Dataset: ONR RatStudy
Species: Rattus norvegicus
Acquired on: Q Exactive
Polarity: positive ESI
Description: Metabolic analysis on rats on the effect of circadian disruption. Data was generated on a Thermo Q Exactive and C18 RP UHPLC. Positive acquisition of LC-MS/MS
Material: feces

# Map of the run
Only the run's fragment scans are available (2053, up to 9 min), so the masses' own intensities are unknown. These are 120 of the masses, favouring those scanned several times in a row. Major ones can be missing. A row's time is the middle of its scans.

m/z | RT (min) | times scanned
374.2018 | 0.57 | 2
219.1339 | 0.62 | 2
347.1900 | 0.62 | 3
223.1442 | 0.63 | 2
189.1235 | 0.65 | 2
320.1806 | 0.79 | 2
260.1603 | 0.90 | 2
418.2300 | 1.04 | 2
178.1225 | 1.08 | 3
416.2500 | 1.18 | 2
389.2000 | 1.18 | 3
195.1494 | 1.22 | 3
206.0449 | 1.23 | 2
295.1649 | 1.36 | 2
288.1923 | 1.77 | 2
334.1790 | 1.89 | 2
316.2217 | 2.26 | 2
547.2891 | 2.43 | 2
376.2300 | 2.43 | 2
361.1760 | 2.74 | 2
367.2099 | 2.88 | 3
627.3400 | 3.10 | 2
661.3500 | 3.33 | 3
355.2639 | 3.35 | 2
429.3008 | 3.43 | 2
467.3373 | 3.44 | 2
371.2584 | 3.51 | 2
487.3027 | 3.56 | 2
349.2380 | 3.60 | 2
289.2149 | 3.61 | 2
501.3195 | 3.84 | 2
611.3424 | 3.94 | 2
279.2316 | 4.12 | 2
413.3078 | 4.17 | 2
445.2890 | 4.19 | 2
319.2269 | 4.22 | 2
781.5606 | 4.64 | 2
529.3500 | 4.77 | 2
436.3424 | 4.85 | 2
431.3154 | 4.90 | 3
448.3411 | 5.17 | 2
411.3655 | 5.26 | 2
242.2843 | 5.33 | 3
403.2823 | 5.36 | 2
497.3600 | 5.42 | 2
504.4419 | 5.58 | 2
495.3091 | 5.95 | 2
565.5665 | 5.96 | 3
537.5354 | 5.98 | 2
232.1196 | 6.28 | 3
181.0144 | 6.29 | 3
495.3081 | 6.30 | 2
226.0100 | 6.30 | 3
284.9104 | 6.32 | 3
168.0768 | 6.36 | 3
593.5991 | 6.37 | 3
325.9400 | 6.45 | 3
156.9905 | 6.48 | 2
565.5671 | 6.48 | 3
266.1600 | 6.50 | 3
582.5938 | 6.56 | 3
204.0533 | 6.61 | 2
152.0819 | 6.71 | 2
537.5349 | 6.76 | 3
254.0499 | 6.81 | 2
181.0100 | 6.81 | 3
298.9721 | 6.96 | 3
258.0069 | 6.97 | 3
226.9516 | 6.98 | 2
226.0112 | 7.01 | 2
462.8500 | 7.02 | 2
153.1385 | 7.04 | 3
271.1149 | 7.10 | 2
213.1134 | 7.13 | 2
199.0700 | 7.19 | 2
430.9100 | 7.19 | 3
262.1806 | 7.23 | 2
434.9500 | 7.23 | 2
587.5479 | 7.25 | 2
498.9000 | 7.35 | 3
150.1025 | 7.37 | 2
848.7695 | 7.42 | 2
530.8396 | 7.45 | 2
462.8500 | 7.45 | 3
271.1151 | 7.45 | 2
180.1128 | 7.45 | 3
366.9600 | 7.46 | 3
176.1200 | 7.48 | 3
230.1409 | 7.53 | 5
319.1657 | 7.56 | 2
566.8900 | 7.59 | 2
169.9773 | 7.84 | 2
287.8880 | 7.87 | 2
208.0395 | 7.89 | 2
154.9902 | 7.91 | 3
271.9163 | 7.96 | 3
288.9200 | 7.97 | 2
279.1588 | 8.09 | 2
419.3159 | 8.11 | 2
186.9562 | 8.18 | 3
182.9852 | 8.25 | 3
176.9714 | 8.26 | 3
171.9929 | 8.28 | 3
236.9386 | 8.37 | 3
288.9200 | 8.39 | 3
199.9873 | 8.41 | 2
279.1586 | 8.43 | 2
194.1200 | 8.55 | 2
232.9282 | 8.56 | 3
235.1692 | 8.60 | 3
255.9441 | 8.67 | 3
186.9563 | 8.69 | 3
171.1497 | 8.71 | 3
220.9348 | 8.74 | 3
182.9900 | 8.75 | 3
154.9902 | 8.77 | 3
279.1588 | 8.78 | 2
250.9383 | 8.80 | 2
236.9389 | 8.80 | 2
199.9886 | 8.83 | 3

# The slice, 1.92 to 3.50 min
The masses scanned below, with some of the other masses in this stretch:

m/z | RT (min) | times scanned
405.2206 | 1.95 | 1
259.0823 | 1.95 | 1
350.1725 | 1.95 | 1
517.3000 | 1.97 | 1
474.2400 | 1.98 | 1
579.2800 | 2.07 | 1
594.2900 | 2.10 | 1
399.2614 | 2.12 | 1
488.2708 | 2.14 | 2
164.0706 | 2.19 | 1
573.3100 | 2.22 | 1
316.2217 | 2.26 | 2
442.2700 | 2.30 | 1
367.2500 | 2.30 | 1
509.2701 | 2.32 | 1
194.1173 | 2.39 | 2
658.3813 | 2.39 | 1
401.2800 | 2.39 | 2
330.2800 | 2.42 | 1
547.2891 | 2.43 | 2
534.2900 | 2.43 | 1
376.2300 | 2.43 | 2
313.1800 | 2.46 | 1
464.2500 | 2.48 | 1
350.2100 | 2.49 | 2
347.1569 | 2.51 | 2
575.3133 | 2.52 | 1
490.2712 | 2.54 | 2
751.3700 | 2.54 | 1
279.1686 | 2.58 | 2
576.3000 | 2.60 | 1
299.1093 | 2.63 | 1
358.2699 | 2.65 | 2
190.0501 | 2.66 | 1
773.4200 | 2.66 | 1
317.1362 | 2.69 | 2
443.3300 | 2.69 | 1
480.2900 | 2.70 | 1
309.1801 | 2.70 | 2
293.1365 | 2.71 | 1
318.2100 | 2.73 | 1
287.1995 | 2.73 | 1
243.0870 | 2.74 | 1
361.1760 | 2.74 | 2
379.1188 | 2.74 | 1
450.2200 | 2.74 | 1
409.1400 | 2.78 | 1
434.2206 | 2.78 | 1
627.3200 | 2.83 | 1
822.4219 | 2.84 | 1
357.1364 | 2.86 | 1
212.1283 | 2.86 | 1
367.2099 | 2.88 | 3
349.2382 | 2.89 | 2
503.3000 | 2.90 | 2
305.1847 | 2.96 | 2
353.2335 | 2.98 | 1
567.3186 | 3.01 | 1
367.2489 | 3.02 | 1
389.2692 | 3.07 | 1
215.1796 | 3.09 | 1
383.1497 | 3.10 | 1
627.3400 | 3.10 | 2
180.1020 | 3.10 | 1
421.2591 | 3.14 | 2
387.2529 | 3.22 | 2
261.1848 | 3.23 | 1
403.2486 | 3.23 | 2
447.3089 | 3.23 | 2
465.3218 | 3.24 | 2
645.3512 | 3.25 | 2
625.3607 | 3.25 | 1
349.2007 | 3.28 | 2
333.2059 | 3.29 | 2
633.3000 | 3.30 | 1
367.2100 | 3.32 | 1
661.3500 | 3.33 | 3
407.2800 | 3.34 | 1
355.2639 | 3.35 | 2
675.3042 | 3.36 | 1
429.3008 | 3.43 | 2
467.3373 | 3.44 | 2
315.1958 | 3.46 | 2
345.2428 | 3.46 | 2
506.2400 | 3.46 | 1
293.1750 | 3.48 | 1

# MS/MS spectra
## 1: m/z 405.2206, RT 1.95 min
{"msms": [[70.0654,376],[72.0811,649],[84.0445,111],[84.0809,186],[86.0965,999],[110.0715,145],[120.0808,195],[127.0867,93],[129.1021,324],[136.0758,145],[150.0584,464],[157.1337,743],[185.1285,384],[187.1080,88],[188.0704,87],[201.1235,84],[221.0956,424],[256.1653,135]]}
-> By mass alone: 120.0808 C8H10N+, 86.0965 C5H12N+, 84.0809 C5H10N+, 84.0445 C4H6NO+, 72.0811 C4H10N+, 70.0654 C4H8N+. Commonly read as 120.0808 (phenylalanine immonium), 86.0965 (leucine or isoleucine immonium), 84.0809 (lysine or pipecolate immonium), though other structures fit. Formula candidates: C22H33N2O3S+, score 0.25. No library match.

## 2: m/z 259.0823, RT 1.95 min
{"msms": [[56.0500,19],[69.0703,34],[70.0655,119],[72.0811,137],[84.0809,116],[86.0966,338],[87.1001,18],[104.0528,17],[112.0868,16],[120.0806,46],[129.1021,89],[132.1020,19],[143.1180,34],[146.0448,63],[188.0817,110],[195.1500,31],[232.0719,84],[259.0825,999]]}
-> Tentative composition C12H11N4O3+. This scan alone may not settle the call.

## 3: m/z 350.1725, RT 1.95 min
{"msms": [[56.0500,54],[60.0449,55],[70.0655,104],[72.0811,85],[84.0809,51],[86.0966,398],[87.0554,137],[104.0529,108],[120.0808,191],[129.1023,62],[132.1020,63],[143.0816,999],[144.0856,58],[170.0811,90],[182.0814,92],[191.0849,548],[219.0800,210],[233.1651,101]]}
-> Ion C14H28N3O5S+, likely [M+H]+ of C14H27N3O5S; structure open. This scan alone may not settle the call.
Assigned peaks: 219.0800: C8H15N2O3S+; 191.0849: C7H15N2O2S+; 182.0814: C9H12NO3+; 170.0811: C8H12NO3+; 143.0816: C6H11N2O2+; 132.1020: C6H14NO2+; 129.1023: C6H13N2O+; 120.0808: C8H10N+; 104.0529: C4H10NS+; 87.0554: C3H7N2O+; 86.0966: C5H12N+; 84.0809: C5H10N+; 72.0811: C4H10N+; 70.0655: C4H8N+; 60.0449: C2H6NO+; 56.0500: C3H6N+
Possible structures for C14H27N3O5S [M+H]+ (probability): Ser-Met-Leu, CSCCC(NC(=O)C(N)CO)C(=O)NC(CC(C)C)C(=O)O 0.14; Ser-Met-Ile, CCC(C)C(NC(=O)C(CCSC)NC(=O)C(N)CO)C(=O)O 0.07; none of these 0.79

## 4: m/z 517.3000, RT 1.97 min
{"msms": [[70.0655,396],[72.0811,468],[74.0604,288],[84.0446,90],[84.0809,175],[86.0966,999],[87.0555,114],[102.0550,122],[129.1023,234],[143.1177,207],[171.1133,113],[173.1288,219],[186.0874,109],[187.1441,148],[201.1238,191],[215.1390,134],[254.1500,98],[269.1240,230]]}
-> By mass alone: 102.0550 C4H8NO2+, 87.0555 C3H7N2O+, 86.0966 C5H12N+, 84.0809 C5H10N+, 84.0446 C4H6NO+, 74.0604 C3H8NO+, 72.0811 C4H10N+, 70.0655 C4H8N+. Commonly read as 86.0966 (leucine or isoleucine immonium), 84.0809 (lysine or pipecolate immonium), 70.0655 (proline immonium), though other structures fit. Formula: undetermined. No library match.

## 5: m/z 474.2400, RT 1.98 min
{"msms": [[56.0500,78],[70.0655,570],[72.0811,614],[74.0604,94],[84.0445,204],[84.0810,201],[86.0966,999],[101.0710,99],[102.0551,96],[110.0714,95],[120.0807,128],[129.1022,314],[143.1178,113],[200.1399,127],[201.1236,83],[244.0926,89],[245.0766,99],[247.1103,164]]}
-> By mass alone: 120.0807 C8H10N+, 102.0551 C4H8NO2+, 101.0710 C4H9N2O+, 86.0966 C5H12N+, 84.0810 C5H10N+, 84.0445 C4H6NO+, 74.0604 C3H8NO+, 72.0811 C4H10N+, 70.0655 C4H8N+, 56.0500 C3H6N+. Commonly read as 86.0966 (leucine or isoleucine immonium), 84.0810 (lysine or pipecolate immonium), 84.0445 (glutamate or glutamine fragment), though other structures fit. Formula: undetermined. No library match.

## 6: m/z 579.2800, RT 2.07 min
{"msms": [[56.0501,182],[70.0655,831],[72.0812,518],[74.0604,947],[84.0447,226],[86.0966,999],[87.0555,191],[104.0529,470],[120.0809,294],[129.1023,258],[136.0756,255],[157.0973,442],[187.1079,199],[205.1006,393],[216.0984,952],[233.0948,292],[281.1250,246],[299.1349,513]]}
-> By mass alone: 120.0809 C8H10N+, 87.0555 C3H7N2O+, 86.0966 C5H12N+, 84.0447 C4H6NO+, 74.0604 C3H8NO+, 72.0812 C4H10N+, 70.0655 C4H8N+, 56.0501 C3H6N+. Commonly read as 120.0809 (phenylalanine immonium), 86.0966 (leucine or isoleucine immonium), 84.0447 (glutamate or glutamine fragment), though other structures fit. Formula: undetermined. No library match.

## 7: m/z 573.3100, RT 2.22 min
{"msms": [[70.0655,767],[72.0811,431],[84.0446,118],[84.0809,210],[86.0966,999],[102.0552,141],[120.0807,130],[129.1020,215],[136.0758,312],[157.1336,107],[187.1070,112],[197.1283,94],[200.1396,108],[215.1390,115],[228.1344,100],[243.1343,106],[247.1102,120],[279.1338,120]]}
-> By mass alone: 120.0807 C8H10N+, 102.0552 C4H8NO2+, 86.0966 C5H12N+, 84.0809 C5H10N+, 84.0446 C4H6NO+, 72.0811 C4H10N+, 70.0655 C4H8N+. Commonly read as 86.0966 (leucine or isoleucine immonium), 84.0809 (lysine or pipecolate immonium), 70.0655 (proline immonium), though other structures fit. Formula: undetermined. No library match.

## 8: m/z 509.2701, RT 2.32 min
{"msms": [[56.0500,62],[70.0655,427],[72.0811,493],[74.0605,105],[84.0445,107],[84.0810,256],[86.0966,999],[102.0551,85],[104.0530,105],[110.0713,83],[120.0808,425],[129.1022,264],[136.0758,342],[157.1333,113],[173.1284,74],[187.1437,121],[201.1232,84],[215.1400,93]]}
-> By mass alone: 120.0808 C8H10N+, 102.0551 C4H8NO2+, 86.0966 C5H12N+, 84.0810 C5H10N+, 84.0445 C4H6NO+, 74.0605 C3H8NO+, 72.0811 C4H10N+, 70.0655 C4H8N+, 56.0500 C3H6N+. Commonly read as 120.0808 (phenylalanine immonium), 86.0966 (leucine or isoleucine immonium), 84.0810 (lysine or pipecolate immonium), though other structures fit. Formula candidates: C22H41N2O11+, score 0.23. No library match.

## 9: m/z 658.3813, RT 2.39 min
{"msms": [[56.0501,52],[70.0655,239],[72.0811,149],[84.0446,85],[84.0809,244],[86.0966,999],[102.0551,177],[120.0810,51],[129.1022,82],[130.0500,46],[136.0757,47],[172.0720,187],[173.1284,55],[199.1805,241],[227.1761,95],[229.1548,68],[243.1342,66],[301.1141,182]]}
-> By mass alone: 120.0810 C8H10N+, 102.0551 C4H8NO2+, 86.0966 C5H12N+, 84.0809 C5H10N+, 84.0446 C4H6NO+, 72.0811 C4H10N+, 70.0655 C4H8N+, 56.0501 C3H6N+. Commonly read as 86.0966 (leucine or isoleucine immonium), 84.0809 (lysine or pipecolate immonium), 70.0655 (proline immonium), though other structures fit. Formula: undetermined. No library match.

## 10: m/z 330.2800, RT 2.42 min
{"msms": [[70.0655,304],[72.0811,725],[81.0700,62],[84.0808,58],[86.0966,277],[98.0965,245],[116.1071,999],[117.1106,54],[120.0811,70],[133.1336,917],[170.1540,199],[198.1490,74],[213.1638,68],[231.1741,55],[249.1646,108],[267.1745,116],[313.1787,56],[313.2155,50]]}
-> By mass alone: 120.0811 C8H10N+, 98.0965 C6H12N+, 86.0966 C5H12N+, 84.0808 C5H10N+, 81.0700 C6H9+, 72.0811 C4H10N+, 70.0655 C4H8N+. Commonly read as 86.0966 (leucine or isoleucine immonium), 70.0655 (proline immonium), though other structures fit. Formula: undetermined. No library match.

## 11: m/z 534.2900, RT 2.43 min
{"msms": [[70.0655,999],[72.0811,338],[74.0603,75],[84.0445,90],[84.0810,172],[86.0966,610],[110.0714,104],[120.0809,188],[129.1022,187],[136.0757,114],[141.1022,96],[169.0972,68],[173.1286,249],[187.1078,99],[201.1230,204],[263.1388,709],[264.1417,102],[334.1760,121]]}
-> By mass alone: 120.0809 C8H10N+, 86.0966 C5H12N+, 84.0810 C5H10N+, 84.0445 C4H6NO+, 74.0603 C3H8NO+, 72.0811 C4H10N+, 70.0655 C4H8N+. Commonly read as 120.0809 (phenylalanine immonium), 86.0966 (leucine or isoleucine immonium), 84.0810 (lysine or pipecolate immonium), though other structures fit. Formula: undetermined. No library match.

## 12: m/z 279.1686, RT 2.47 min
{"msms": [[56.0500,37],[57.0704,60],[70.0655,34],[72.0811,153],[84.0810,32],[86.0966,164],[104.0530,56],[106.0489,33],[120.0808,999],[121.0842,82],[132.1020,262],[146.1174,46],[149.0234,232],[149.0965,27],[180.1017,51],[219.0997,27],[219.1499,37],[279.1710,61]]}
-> Ion formula C15H23N2O3+; adduct and structure open. Likely class: Carboxylic acids and derivatives.
Assigned peaks: 279.1710: C15H23N2O3+ (precursor); 180.1017: C10H14NO2+ (C5H9NO lost); 149.0234: C8H5O3+; 146.1174: C7H16NO2+; 132.1020: C6H14NO2+; 120.0808: C8H10N+; 86.0966: C5H12N+; 72.0811: C4H10N+; 57.0704: C4H9+

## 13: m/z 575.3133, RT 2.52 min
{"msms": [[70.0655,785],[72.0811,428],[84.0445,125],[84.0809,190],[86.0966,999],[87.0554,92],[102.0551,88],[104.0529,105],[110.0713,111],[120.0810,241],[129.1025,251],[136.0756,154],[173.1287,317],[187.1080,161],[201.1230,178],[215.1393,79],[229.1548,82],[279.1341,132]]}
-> By mass alone: 129.1025 C6H13N2O+, 120.0810 C8H10N+, 102.0551 C4H8NO2+, 87.0554 C3H7N2O+, 86.0966 C5H12N+, 84.0809 C5H10N+, 84.0445 C4H6NO+, 72.0811 C4H10N+, 70.0655 C4H8N+. Commonly read as 120.0810 (phenylalanine immonium), 86.0966 (leucine or isoleucine immonium), 84.0809 (lysine or pipecolate immonium), though other structures fit. Formula: undetermined. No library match.

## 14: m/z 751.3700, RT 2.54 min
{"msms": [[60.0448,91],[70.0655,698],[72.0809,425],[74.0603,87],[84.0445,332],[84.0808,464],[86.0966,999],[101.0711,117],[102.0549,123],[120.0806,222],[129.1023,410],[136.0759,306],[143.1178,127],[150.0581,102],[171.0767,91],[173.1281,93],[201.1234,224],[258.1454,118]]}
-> By mass alone: 136.0759 C8H10NO+, 120.0806 C8H10N+, 102.0549 C4H8NO2+, 101.0711 C4H9N2O+, 86.0966 C5H12N+, 84.0808 C5H10N+, 84.0445 C4H6NO+, 74.0603 C3H8NO+, 72.0809 C4H10N+, 70.0655 C4H8N+, 60.0448 C2H6NO+. Commonly read as 136.0759 (tyrosine immonium), 120.0806 (phenylalanine immonium), 86.0966 (leucine or isoleucine immonium), though other structures fit. Formula candidates: C30H59N2O19+, score 0.49; C34H59N2O14S+, score 0.49. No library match.

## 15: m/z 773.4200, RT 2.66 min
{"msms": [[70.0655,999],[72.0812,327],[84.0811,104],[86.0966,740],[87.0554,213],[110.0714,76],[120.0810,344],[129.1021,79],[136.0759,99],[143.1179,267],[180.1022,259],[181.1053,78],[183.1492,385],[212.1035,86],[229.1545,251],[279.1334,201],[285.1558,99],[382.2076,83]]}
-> By mass alone: 120.0810 C8H10N+, 87.0554 C3H7N2O+, 86.0966 C5H12N+, 84.0811 C5H10N+, 72.0812 C4H10N+, 70.0655 C4H8N+. Commonly read as 120.0810 (phenylalanine immonium), 86.0966 (leucine or isoleucine immonium), 70.0655 (proline immonium), though other structures fit. Formula: undetermined. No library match.

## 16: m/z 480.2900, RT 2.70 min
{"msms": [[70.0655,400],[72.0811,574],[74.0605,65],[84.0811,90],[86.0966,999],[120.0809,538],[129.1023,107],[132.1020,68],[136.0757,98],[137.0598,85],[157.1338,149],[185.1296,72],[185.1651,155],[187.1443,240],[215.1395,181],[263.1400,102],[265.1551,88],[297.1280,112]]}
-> By mass alone: 157.1338 C8H17N2O+, 120.0809 C8H10N+, 86.0966 C5H12N+, 84.0811 C5H10N+, 74.0605 C3H8NO+, 72.0811 C4H10N+, 70.0655 C4H8N+. Commonly read as 120.0809 (phenylalanine immonium), 86.0966 (leucine or isoleucine immonium), 70.0655 (proline immonium), though other structures fit. Formula: undetermined. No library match.

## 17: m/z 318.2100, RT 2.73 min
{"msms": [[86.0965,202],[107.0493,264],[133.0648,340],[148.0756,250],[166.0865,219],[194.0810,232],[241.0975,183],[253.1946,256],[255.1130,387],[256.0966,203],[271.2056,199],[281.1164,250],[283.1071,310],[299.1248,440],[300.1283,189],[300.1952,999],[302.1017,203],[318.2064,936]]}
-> By mass alone: 86.0965 C5H12N+. Commonly read as 86.0965 (leucine or isoleucine immonium), though other structures fit. Formula: undetermined. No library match.

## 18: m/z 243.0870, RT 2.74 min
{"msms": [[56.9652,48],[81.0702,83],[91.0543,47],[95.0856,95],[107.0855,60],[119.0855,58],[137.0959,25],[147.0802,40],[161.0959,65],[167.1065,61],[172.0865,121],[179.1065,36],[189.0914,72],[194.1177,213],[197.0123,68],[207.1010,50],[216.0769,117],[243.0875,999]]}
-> Ion formula C12H11N4O2+; adduct and structure open. This scan alone may not settle the call.

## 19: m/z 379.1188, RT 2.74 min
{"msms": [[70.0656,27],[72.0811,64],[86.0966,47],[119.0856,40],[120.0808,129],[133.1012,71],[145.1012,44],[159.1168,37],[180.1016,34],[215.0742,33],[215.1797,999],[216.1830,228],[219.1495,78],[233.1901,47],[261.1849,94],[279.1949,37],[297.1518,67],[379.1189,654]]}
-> By mass alone: 133.1012 C10H13+, 120.0808 C8H10N+, 72.0811 C4H10N+. Formula: undetermined. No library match.

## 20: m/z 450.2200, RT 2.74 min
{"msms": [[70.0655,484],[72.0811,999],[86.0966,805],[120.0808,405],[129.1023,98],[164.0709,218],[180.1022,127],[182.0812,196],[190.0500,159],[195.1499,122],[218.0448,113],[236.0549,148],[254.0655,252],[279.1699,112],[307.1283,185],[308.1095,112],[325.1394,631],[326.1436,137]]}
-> Ion C22H32N3O7+, likely [M+H]+ of C22H31N3O7; structure open.
Assigned peaks: 325.1394: C15H21N2O6+; 307.1283: C15H19N2O5+; 279.1699: C15H23N2O3+; 254.0655: C11H12NO6+; 236.0549: C11H10NO5+; 218.0448: C11H8NO4+; 195.1499: C11H19N2O+; 190.0500: C10H8NO3+; 182.0812: C9H12NO3+; 180.1022: C10H14NO2+; 164.0709: C9H10NO2+; 129.1023: C6H13N2O+; 120.0808: C8H10N+; 86.0966: C5H12N+; 72.0811: C4H10N+; 70.0655: C4H8N+

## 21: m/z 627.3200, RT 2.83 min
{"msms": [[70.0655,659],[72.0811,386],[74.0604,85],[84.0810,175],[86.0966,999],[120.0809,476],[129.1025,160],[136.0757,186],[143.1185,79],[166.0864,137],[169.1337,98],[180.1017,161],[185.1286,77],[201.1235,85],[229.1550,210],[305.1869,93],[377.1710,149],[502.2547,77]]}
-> By mass alone: 143.1185 C7H15N2O+, 129.1025 C6H13N2O+, 120.0809 C8H10N+, 86.0966 C5H12N+, 84.0810 C5H10N+, 74.0604 C3H8NO+, 72.0811 C4H10N+, 70.0655 C4H8N+. Commonly read as 120.0809 (phenylalanine immonium), 86.0966 (leucine or isoleucine immonium), 84.0810 (lysine or pipecolate immonium), though other structures fit. Formula: undetermined. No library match.

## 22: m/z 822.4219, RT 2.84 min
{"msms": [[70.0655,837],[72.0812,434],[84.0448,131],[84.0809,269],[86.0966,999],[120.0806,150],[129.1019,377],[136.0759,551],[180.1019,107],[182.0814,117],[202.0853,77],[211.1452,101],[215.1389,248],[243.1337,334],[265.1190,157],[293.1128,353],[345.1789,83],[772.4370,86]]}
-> By mass alone: 120.0806 C8H10N+, 86.0966 C5H12N+, 84.0809 C5H10N+, 84.0448 C4H6NO+, 72.0812 C4H10N+, 70.0655 C4H8N+. Commonly read as 120.0806 (phenylalanine immonium), 86.0966 (leucine or isoleucine immonium), 84.0809 (lysine or pipecolate immonium), though other structures fit. Formula: undetermined. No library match.

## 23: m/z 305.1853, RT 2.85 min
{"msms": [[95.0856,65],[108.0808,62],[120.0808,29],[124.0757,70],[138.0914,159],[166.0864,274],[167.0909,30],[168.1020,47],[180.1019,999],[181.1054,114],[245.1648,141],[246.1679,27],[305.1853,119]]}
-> Ion formula C17H25N2O3+; adduct and structure open.
Assigned peaks: 305.1853: C17H25N2O3+ (precursor); 245.1648: C15H21N2O+ (C2H4O2 lost); 180.1019: C10H14NO2+; 168.1020: C9H14NO2+; 166.0864: C9H12NO2+; 138.0914: C8H12NO+; 124.0757: C7H10NO+; 108.0808: C7H10N+; 95.0856: C7H11+

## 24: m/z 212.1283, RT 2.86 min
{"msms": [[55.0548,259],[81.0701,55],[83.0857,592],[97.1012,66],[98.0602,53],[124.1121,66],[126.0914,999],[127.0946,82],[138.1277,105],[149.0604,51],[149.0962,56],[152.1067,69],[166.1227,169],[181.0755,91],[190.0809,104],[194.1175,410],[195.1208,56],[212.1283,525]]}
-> Ion formula C11H18NO3+; adduct and structure open.
Assigned peaks: 212.1283: C11H18NO3+ (precursor); 194.1175: C11H16NO2+ (H2O lost); 166.1227: C10H16NO+ (CH2O2 lost); 152.1067: C9H14NO+ (C2H4O2 lost); 149.0962: C10H13O+ (CH5NO2 lost); 149.0604: C9H9O2+; 138.1277: C9H16N+ (C2H2O3 lost); 126.0914: C7H12NO+ (C4H6O2 lost); 124.1121: C8H14N+ (C3H4O3 lost); 98.0602: C5H8NO+; 97.1012: C7H13+; 83.0857: C6H11+; 81.0701: C6H9+; 55.0548: C4H7+

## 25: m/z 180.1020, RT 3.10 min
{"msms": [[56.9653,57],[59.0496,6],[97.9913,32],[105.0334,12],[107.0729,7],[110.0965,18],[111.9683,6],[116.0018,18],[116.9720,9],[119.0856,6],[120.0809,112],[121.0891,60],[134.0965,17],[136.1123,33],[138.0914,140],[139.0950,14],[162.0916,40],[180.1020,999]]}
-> Ion formula C10H14NO2+; adduct and structure open.
Assigned peaks: 180.1020: C10H14NO2+ (precursor); 162.0916: C10H12NO+ (H2O lost); 138.0914: C8H12NO+ (C2H2O lost); 136.1123: C9H14N+ (CO2 lost); 134.0965: C9H12N+ (CH2O2 lost); 121.0891: C8H11N+•; 120.0809: C8H10N+ (C2H4O2 lost); 119.0856: C9H11+ (CH3NO2 lost); 110.0965: C7H12N+ (C3H2O2 lost); 105.0334: C7H5O+ (C3H9NO lost); 59.0496: C3H7O+

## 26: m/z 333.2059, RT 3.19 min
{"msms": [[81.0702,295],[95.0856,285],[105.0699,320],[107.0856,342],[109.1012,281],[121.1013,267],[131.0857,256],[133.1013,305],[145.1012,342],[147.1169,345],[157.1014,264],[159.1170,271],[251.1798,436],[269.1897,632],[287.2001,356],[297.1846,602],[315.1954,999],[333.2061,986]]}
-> Ion formula C20H29O4+; adduct and structure open.
Assigned peaks: 333.2061: C20H29O4+ (precursor); 315.1954: C20H27O3+ (H2O lost); 297.1846: C20H25O2+ (2 H2O lost); 287.2001: C19H27O2+ (CH2O2 lost); 269.1897: C19H25O+ (CH2O2 + H2O lost); 251.1798: C19H23+; 159.1170: C12H15+; 157.1014: C12H13+; 147.1169: C11H15+; 145.1012: C11H13+; 133.1013: C10H13+; 131.0857: C10H11+; 121.1013: C9H13+; 109.1012: C8H13+; 107.0856: C8H11+; 105.0699: C8H9+; 95.0856: C7H11+; 81.0702: C6H9+

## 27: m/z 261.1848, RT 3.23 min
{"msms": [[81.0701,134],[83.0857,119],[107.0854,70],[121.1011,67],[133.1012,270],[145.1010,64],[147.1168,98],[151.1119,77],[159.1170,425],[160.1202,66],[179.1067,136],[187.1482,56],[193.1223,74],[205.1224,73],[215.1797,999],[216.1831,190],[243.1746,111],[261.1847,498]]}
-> Ion formula C17H25O2+; adduct and structure open.
Assigned peaks: 261.1847: C17H25O2+ (precursor); 243.1746: C17H23O+ (H2O lost); 215.1797: C16H23+ (CH2O2 lost); 205.1224: C13H17O2+ (C4H8 lost); 193.1223: C12H17O2+ (C5H8 lost); 187.1482: C14H19+ (C3H6O2 lost); 179.1067: C11H15O2+ (C6H10 lost); 159.1170: C12H15+; 151.1119: C10H15O+; 147.1168: C11H15+; 145.1010: C11H13+; 133.1012: C10H13+; 121.1011: C9H13+; 107.0854: C8H11+; 83.0857: C6H11+; 81.0701: C6H9+

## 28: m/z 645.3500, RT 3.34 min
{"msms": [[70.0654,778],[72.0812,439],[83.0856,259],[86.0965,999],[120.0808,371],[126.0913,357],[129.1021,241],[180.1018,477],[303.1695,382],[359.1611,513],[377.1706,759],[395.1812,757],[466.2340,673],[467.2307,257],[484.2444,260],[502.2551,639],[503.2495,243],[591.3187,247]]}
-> Ion formula C33H49N4O9+; adduct and structure open. This ion alone may not settle the call.
Assigned peaks: 591.3187: C33H43N4O6+ (3 H2O lost); 503.2495: C25H35N4O7+; 502.2551: C26H36N3O7+; 484.2444: C26H34N3O6+; 466.2340: C26H32N3O5+; 395.1812: C19H27N2O7+; 377.1706: C19H25N2O6+; 359.1611: C19H23N2O5+; 303.1695: C17H23N2O3+; 180.1018: C10H14NO2+; 129.1021: C6H13N2O+; 126.0913: C7H12NO+; 120.0808: C8H10N+; 86.0965: C5H12N+; 83.0856: C6H11+; 72.0812: C4H10N+; 70.0654: C4H8N+

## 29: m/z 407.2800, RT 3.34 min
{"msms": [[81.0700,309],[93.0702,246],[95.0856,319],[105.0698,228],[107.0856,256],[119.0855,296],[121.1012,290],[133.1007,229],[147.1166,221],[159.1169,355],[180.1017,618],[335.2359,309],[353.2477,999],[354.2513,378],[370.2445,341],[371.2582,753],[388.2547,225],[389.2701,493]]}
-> Ion C24H39O5+, likely [M+H]+ of C24H38O5; structure open. Likely class: Steroids and steroid derivatives.
Assigned peaks: 389.2701: C24H37O4+ (H2O lost); 371.2582: C24H35O3+ (2 H2O lost); 353.2477: C24H33O2+ (3 H2O lost); 335.2359: C24H31O+; 159.1169: C12H15+; 147.1166: C11H15+; 133.1007: C10H13+; 121.1012: C9H13+; 119.0855: C9H11+; 107.0856: C8H11+; 105.0698: C8H9+; 95.0856: C7H11+; 93.0702: C7H9+; 81.0700: C6H9+

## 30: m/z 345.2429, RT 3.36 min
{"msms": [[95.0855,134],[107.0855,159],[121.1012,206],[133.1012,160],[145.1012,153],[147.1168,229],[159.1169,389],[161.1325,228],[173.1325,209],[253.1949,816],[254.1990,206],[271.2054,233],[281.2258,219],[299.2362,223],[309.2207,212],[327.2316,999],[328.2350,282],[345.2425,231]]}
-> Level 3: related to the [M+H-H2O]+ ion of a known compound, CC1(C(=O)O)CCCC2(C)C1CCC13CC(CCC21)C1(CO)OC31, with +C2H4 (+28.0313 Da). (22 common, 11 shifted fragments) Ion formula C22H33O3+. Treat the relationship as a lead only.
Assigned peaks: 345.2425: C22H33O3+ (precursor); 327.2316: C22H31O2+ (H2O lost); 309.2207: C22H29O+ (2 H2O lost); 299.2362: C21H31O+ (CH2O2 lost); 281.2258: C21H29+ (CH2O2 + H2O lost); 271.2054: C19H27O+ (C3H6O2 lost); 253.1949: C19H25+ (C3H8O3 lost); 173.1325: C13H17+; 161.1325: C12H17+; 159.1169: C12H15+; 147.1168: C11H15+; 145.1012: C11H13+; 133.1012: C10H13+; 121.1012: C9H13+; 107.0855: C8H11+; 95.0855: C7H11+

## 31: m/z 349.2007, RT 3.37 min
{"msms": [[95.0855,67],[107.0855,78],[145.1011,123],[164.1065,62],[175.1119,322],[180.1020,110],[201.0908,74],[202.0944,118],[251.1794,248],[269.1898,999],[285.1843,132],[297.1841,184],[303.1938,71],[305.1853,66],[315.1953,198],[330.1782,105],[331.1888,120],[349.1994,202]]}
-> Ion formula C20H29O5+; adduct and structure open.
Assigned peaks: 349.1994: C20H29O5+ (precursor); 331.1888: C20H27O4+ (H2O lost); 303.1938: C19H27O3+ (CH2O2 lost); 285.1843: C19H25O2+ (CH2O2 + H2O lost); 269.1898: C19H25O+ (CH4O4 lost); 251.1794: C19H23+; 201.0908: C13H13O2+; 175.1119: C12H15O+; 145.1011: C11H13+; 107.0855: C8H11+; 95.0855: C7H11+

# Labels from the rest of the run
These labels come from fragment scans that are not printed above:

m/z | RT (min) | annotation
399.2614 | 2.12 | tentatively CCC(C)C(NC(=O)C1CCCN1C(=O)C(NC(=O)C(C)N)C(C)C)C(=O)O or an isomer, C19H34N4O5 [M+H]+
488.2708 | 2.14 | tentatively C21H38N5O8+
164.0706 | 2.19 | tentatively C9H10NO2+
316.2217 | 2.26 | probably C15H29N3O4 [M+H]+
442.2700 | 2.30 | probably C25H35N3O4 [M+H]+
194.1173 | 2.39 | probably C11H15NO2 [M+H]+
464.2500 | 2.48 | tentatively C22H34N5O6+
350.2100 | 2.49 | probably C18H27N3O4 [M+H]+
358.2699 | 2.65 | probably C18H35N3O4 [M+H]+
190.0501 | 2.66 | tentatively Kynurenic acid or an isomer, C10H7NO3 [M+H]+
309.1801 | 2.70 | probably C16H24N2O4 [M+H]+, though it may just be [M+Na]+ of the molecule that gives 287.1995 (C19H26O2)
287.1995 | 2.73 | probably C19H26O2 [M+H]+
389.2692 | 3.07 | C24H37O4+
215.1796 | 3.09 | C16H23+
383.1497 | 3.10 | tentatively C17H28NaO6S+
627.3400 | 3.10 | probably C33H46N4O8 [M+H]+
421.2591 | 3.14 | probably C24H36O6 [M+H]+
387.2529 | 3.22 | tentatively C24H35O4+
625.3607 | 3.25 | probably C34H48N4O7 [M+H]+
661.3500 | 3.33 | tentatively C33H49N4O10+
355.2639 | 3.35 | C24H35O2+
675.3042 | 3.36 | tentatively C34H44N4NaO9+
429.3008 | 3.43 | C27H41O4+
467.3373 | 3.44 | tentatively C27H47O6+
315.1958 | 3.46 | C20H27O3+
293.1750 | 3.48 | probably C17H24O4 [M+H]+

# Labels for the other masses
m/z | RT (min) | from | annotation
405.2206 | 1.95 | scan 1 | no label
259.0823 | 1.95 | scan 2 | tentatively C12H11N4O3+
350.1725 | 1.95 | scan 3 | probably C14H27N3O5S [M+H]+
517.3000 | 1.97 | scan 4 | no label
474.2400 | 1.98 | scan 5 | no label
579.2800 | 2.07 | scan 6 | no label
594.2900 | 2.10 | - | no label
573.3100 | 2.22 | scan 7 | no label
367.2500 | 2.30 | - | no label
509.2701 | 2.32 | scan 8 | no label
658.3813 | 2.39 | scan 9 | no label
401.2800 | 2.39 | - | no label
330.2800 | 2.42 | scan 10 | no label
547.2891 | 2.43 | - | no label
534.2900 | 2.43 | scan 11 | no label
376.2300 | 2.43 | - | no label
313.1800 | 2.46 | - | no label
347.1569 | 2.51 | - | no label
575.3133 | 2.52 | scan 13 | no label
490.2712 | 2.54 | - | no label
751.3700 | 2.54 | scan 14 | no label
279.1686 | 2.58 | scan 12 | C15H23N2O3+
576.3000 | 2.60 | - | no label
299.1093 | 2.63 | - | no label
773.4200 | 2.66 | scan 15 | no label
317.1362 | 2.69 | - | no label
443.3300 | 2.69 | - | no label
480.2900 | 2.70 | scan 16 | no label
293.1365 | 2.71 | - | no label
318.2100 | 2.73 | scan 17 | no label
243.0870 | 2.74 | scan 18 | probably C12H11N4O2+
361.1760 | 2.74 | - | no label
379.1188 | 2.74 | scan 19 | no label
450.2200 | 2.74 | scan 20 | probably C22H31N3O7 [M+H]+
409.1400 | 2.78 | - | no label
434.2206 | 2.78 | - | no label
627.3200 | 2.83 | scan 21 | no label
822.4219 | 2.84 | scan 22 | no label
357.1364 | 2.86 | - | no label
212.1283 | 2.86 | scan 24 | C11H18NO3+
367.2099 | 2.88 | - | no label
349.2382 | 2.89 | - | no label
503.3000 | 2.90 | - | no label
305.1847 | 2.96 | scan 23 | C17H25N2O3+
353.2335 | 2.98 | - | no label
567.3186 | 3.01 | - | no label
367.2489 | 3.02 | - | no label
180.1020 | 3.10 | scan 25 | C10H14NO2+
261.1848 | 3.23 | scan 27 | C17H25O2+
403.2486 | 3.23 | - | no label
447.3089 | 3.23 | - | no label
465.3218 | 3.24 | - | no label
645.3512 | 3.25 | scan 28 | probably C33H49N4O9+
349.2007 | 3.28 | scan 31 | C20H29O5+
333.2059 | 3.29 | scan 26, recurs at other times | C20H29O4+ (perhaps background, or a peak's tail)
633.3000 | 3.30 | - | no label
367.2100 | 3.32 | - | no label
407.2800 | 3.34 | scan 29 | probably C24H38O5 [M+H]+
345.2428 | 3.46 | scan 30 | C22H33O3+
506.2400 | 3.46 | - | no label